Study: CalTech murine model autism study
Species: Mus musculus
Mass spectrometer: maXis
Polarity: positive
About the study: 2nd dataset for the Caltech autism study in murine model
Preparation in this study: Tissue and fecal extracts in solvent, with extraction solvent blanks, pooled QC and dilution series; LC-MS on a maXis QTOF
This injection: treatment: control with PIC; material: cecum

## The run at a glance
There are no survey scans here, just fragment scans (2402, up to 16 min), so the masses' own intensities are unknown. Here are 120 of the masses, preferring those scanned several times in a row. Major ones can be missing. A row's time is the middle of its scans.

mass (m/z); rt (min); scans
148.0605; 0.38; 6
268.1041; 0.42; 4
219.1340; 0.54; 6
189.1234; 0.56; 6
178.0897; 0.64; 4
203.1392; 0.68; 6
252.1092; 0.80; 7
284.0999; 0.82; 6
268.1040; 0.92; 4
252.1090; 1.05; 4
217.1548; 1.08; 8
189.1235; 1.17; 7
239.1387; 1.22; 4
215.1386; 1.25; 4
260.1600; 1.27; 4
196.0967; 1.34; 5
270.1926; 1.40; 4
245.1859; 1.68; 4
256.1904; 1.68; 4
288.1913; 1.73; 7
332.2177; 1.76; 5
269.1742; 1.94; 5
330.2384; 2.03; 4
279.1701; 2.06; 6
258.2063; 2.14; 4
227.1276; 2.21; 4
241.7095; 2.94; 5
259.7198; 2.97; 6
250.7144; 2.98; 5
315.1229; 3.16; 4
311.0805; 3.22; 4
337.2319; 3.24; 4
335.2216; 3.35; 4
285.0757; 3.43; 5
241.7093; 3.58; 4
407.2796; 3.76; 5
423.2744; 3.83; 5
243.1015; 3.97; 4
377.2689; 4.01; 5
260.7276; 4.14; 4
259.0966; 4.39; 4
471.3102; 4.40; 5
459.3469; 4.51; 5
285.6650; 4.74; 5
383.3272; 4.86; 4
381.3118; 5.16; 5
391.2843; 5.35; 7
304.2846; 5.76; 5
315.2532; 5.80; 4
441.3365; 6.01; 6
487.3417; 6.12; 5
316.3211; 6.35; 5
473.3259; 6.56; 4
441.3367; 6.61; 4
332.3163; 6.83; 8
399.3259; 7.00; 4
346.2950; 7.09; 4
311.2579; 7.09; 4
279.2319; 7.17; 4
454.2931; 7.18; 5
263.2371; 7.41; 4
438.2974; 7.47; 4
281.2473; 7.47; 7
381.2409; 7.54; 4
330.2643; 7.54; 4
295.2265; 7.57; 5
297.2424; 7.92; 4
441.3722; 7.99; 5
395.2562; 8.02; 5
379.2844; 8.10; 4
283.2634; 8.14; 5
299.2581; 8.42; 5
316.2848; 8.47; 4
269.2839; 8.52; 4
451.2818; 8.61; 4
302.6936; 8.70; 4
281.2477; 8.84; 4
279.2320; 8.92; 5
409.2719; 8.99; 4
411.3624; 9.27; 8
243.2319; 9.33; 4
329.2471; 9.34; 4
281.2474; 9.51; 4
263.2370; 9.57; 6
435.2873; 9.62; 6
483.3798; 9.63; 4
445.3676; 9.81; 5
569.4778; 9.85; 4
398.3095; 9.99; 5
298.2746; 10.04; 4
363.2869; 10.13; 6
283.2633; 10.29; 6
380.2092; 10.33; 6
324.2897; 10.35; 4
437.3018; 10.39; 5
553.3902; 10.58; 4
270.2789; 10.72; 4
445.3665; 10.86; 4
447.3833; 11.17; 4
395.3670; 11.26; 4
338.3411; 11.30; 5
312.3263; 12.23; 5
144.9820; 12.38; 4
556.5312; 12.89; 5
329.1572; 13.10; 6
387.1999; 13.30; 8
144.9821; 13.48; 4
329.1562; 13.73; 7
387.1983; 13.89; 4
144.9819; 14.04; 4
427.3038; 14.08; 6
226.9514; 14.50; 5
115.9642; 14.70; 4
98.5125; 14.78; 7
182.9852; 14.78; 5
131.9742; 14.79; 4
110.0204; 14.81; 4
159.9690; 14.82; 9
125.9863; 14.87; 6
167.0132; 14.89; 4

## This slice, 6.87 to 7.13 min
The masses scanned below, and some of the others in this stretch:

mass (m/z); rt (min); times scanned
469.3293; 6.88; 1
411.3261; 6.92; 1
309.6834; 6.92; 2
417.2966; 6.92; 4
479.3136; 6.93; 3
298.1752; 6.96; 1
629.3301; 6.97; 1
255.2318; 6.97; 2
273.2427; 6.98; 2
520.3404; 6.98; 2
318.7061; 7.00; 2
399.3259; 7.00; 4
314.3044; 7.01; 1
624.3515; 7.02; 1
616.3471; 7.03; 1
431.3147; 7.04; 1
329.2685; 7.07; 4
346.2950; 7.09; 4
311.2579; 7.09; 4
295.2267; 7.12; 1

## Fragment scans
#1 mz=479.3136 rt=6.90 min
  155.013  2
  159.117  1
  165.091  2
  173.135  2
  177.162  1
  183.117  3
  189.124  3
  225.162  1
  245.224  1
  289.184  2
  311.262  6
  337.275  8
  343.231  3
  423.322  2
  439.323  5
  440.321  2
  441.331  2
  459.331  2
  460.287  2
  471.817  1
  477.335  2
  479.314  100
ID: Composition C29H44NaO4+; not identified further. This ion alone may not settle the call.

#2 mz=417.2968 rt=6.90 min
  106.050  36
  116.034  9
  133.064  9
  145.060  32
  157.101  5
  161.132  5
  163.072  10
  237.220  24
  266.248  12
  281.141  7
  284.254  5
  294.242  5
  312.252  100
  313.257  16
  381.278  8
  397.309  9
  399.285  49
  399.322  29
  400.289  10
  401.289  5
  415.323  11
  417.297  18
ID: C21H41N2O6+; most likely C21H40N2O6 as [M+H]+. No structure assigned. (p = 0.95). Class: Carboxylic acids and derivatives.
Peak formulas, by exact mass: 417.297: C21H41N2O6+ (precursor); 399.285: C21H39N2O5+; 381.278: C21H37N2O4+; 312.252: C18H34NO3+; 294.242: C18H32NO2+; 266.248: C17H32NO+; 237.220: C16H29O+; 163.072: C5H11N2O4+; 161.132: C12H17+; 157.101: C12H13+; 145.060: C5H9N2O3+; 133.064: C9H9O+; 116.034: C4H6NO3+; 106.050: C3H8NO3+
Chance of each structure for C21H40N2O6 [M+H]+: CCCCCCCCCCCCCC(O)CC(=O)NCC(=O)NC(CO)C(=O)O (in silico), p=20%; CC(C)CCCCCCCCCCC(O)CC(=O)NCC(=O)NC(CO)C(=O)O (in silico), p=4%; something else, p=76%

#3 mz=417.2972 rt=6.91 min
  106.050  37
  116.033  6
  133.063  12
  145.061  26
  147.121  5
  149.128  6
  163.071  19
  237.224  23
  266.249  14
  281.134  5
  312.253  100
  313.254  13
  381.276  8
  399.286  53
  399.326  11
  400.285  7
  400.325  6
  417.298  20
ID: C21H41N2O6+; most likely C21H40N2O6 as [M+H]+. No structure assigned. (p = 0.96). Class: Carboxylic acids and derivatives.
Peak formulas, by exact mass: 417.298: C21H41N2O6+ (precursor); 399.286: C21H39N2O5+; 381.276: C21H37N2O4+; 312.253: C18H34NO3+; 266.249: C17H32NO+; 163.071: C5H11N2O4+; 149.128: C6H17N2O2+; 145.061: C5H9N2O3+; 116.033: C4H6NO3+; 106.050: C3H8NO3+
Chance of each structure for C21H40N2O6 [M+H]+: CCCCCCCCCCCCCC(O)CC(=O)NCC(=O)NC(CO)C(=O)O (in silico), p=20%; CC(C)CCCCCCCCCCC(O)CC(=O)NCC(=O)NC(CO)C(=O)O (in silico), p=4%; something else, p=76%

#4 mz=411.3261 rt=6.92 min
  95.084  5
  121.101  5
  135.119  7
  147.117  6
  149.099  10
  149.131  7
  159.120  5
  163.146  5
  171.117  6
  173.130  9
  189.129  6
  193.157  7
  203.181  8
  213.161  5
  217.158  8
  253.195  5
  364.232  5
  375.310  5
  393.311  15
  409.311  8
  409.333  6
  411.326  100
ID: Composition C28H43O2+; not identified further.

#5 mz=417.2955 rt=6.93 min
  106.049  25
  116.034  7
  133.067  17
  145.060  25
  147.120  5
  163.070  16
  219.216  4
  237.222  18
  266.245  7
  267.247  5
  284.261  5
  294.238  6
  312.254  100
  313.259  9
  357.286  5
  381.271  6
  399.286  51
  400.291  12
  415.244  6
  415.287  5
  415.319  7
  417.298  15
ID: C21H41N2O6+; most likely C21H40N2O6 as [M+H]+. No structure assigned. (p = 0.95). Class: Carboxylic acids and derivatives.
Peak formulas, by exact mass: 417.298: C21H41N2O6+ (precursor); 399.286: C21H39N2O5+; 312.254: C18H34NO3+; 237.222: C16H29O+; 145.060: C5H9N2O3+; 116.034: C4H6NO3+; 106.049: C3H8NO3+
Chance of each structure for C21H40N2O6 [M+H]+: CCCCCCCCCCCCCC(O)CC(=O)NCC(=O)NC(CO)C(=O)O (in silico), p=20%; CC(C)CCCCCCCCCCC(O)CC(=O)NCC(=O)NC(CO)C(=O)O (in silico), p=4%; something else, p=76%

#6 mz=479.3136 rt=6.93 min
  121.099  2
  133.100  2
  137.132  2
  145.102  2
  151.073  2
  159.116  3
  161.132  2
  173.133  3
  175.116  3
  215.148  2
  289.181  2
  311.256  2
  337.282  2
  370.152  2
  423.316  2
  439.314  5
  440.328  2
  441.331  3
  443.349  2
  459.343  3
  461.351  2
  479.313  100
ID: Best ion formula, uncertain: C29H44NaO4+. This ion alone may not settle the call.

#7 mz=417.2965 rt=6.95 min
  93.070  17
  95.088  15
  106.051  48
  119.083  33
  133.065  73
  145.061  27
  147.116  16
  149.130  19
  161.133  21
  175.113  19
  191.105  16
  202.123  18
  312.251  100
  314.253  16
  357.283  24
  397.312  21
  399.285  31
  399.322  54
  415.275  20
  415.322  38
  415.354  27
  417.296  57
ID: Composition C21H41N2O6+; not identified further. This scan alone may not settle the call.

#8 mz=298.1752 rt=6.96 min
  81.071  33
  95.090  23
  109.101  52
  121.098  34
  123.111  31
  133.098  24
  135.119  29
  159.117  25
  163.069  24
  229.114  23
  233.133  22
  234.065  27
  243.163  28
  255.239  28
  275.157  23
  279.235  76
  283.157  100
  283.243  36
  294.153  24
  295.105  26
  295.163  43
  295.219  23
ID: Low-mass fragments fit 159.117 C12H15+, 109.101 C8H13+.

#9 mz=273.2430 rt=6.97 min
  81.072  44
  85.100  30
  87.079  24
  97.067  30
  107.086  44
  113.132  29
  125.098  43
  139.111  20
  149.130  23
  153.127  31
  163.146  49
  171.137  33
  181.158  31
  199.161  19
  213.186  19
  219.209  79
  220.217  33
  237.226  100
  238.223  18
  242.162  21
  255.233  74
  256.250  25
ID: Composition C16H33O3+; not identified further.

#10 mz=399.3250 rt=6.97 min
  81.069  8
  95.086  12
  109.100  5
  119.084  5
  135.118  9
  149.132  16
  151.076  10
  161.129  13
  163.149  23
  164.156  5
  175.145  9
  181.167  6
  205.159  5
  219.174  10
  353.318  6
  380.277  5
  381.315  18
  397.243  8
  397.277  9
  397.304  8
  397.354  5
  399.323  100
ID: Composition C27H43O2+; not identified further. (p = 0.98).
Peak formulas, by exact mass: 399.323: C27H43O2+ (precursor); 381.315: C27H41O+; 353.318: C26H41+; 219.174: C15H23O+; 205.159: C14H21O+; 163.149: C12H19+; 151.076: C9H11O2+; 149.132: C11H17+; 109.100: C8H13+; 95.086: C7H11+; 81.069: C6H9+

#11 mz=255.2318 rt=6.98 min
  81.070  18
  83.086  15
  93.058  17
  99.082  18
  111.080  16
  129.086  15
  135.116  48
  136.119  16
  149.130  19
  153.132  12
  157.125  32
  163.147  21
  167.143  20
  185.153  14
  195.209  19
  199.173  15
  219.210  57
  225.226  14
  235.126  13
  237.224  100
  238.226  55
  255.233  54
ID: Composition C16H31O2+; not identified further.

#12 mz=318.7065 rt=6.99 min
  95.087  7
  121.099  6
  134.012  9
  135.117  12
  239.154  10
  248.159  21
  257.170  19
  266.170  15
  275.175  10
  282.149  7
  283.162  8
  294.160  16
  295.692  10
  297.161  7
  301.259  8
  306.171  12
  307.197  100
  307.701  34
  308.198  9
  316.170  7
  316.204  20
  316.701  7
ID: Not annotated.

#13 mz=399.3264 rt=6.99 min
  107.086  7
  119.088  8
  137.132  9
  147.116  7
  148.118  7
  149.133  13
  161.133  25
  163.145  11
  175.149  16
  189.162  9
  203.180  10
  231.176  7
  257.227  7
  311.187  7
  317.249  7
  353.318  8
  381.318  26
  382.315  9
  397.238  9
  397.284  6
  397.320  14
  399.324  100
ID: Composition C27H43O2+; not identified further.

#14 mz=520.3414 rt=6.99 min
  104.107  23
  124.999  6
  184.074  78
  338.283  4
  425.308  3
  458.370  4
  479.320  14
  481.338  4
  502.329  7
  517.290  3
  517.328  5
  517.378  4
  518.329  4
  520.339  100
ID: Fragments are those of a lysophosphatidylcholine. Mass fits LPC 18:2, C26H50NO7P, as [M+H]+.
Peak formulas, by exact mass: 520.339: C26H51NO7P+ (precursor); 502.329: C26H49NO6P+; 184.074: C5H15NO4P+; 124.999: C2H6O4P+; 104.107: C5H14NO+

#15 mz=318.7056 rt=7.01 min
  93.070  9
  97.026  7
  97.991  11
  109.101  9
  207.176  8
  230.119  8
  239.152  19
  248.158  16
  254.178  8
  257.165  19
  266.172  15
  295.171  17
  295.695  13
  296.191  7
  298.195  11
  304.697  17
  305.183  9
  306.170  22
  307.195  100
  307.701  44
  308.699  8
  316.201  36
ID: Low-mass fragments fit 109.101 C8H13+, 93.070 C7H9+.

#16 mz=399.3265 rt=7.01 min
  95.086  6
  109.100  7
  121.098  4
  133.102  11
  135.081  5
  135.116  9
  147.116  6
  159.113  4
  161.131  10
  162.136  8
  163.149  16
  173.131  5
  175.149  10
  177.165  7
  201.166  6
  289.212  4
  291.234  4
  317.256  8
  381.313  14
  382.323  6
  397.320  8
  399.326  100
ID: Best ion formula, uncertain: C27H43O2+.

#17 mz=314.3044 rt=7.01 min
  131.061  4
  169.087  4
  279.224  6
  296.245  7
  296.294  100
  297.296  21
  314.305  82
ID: C19H40NO2+; most likely C19H39NO2 as [M+H]+. No structure assigned. (p = 0.94).
Peak formulas, by exact mass: 314.305: C19H40NO2+ (precursor); 296.294: C19H38NO+

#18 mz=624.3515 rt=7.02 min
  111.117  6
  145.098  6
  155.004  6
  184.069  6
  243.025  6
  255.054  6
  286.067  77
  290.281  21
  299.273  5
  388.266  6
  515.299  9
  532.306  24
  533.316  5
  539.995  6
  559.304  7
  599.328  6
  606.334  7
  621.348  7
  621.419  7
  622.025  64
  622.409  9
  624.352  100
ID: Low-mass fragments fit 111.117 C8H15+.

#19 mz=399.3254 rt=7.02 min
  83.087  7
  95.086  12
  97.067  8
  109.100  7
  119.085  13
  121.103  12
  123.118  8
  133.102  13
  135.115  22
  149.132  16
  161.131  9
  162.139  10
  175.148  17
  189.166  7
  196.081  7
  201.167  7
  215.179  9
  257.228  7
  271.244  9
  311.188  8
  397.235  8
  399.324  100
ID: Composition C27H43O2+; not identified further.

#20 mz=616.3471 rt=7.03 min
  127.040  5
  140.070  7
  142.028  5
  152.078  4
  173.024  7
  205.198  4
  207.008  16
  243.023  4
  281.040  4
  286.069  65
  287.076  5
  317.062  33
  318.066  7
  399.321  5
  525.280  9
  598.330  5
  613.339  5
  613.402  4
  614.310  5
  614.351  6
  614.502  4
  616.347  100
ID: C27H55NO12P+; most likely C27H54NO12P as [M+H]+. No structure assigned. (p = 0.74). Class: Glycerophospholipids. This scan alone may not settle the call.
Peak formulas, by exact mass: 616.347: C27H55NO12P+ (precursor); 598.330: C27H53NO11P+; 525.280: C24H46O10P+; 287.076: C12H15O8+; 140.070: C7H10NO2+
Chance of each structure for C27H54NO12P [M+H]+: CCCCCCCCCCCCCCCC(=O)OCC(O)COP(=O)(O)OCCNCC1(O)OCC(O)C(O)C1O, p=28%; CCCCCCCCCCCCCCCC(=O)OC(CO)COP(=O)(O)OCCNCC1(O)OCC(O)C(O)C1O, p=9%; something else, p=63%

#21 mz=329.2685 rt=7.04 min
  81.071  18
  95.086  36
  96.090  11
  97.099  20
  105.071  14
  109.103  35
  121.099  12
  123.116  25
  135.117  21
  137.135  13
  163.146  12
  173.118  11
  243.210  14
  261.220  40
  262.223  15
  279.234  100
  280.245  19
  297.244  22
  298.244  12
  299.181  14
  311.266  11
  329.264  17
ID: Composition C19H37O4+; not identified further. This scan alone may not settle the call.

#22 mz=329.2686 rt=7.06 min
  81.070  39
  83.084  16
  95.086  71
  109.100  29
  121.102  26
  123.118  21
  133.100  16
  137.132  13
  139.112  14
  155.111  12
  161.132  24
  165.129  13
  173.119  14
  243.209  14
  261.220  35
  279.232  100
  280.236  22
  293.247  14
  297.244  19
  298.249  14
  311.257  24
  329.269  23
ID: Composition C19H37O4+; not identified further. (p = 1.00).
Peak formulas, by exact mass: 329.269: C19H37O4+ (precursor); 311.257: C19H35O3+; 297.244: C18H33O3+; 293.247: C19H33O2+; 279.232: C18H31O2+; 261.220: C18H29O+; 243.209: C18H27+; 165.129: C11H17O+; 161.132: C12H17+; 139.112: C9H15O+; 137.132: C10H17+; 133.100: C10H13+; 123.118: C9H15+; 121.102: C9H13+; 109.100: C8H13+; 95.086: C7H11+; 83.084: C6H11+; 81.070: C6H9+

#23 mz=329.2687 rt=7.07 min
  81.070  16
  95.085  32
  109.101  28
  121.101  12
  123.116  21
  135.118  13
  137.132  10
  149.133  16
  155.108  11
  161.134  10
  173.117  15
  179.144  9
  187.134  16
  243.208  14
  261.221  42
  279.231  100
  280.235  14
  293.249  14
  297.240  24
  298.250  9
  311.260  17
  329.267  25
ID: Composition C19H37O4+; not identified further. (p = 1.00).
Peak formulas, by exact mass: 329.267: C19H37O4+ (precursor); 311.260: C19H35O3+; 293.249: C19H33O2+; 279.231: C18H31O2+; 261.221: C18H29O+; 187.134: C10H19O3+; 179.144: C12H19O+; 173.117: C9H17O3+; 161.134: C12H17+; 155.108: C9H15O2+; 149.133: C11H17+; 137.132: C10H17+; 135.118: C10H15+; 123.116: C9H15+; 121.101: C9H13+; 109.101: C8H13+; 95.085: C7H11+; 81.070: C6H9+

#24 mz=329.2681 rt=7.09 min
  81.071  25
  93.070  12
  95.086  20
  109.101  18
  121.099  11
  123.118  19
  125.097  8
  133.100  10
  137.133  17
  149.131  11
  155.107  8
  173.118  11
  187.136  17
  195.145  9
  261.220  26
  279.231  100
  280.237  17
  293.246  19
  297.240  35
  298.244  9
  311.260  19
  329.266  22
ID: Composition C19H37O4+; not identified further. (p = 1.00).
Peak formulas, by exact mass: 329.266: C19H37O4+ (precursor); 311.260: C19H35O3+; 297.240: C18H33O3+; 293.246: C19H33O2+; 279.231: C18H31O2+; 261.220: C18H29O+; 173.118: C9H17O3+; 155.107: C9H15O2+; 149.131: C11H17+; 137.133: C10H17+; 125.097: C8H13O+; 109.101: C8H13+; 95.086: C7H11+; 93.070: C7H9+; 81.071: C6H9+

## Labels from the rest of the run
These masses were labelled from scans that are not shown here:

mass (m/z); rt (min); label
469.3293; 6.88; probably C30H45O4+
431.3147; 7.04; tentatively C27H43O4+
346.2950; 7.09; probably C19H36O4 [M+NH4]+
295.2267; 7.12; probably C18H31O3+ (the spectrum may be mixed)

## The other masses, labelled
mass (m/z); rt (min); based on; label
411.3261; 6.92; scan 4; probably C28H43O2+
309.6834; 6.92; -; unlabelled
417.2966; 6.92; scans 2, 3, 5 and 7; probably C21H40N2O6 [M+H]+
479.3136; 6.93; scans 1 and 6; probably C29H44NaO4+
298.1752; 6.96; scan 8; unlabelled
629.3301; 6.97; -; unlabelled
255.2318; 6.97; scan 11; probably C16H31O2+
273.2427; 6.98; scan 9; probably C16H33O3+
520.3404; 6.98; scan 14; LPC 18:2, C26H50NO7P [M+H]+
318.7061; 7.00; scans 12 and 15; unlabelled
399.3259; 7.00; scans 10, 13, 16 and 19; C27H43O2+
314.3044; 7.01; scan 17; probably C19H39NO2 [M+H]+
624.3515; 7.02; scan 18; unlabelled
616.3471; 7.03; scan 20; probably C27H54NO12P [M+H]+
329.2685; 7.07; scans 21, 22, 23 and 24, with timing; probably [M+H]+ of the molecule that gives 346.2950 (C19H36O4)
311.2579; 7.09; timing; probably [M+H-H2O]+ of the molecule that gives 346.2950 (C19H36O4)

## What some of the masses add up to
- At 7.09 min, 3 masses probably come from one molecule, C19H36O4: 346.2950 [M+NH4]+, 329.2685 [M+H]+ and 311.2579 [M+H-H2O]+.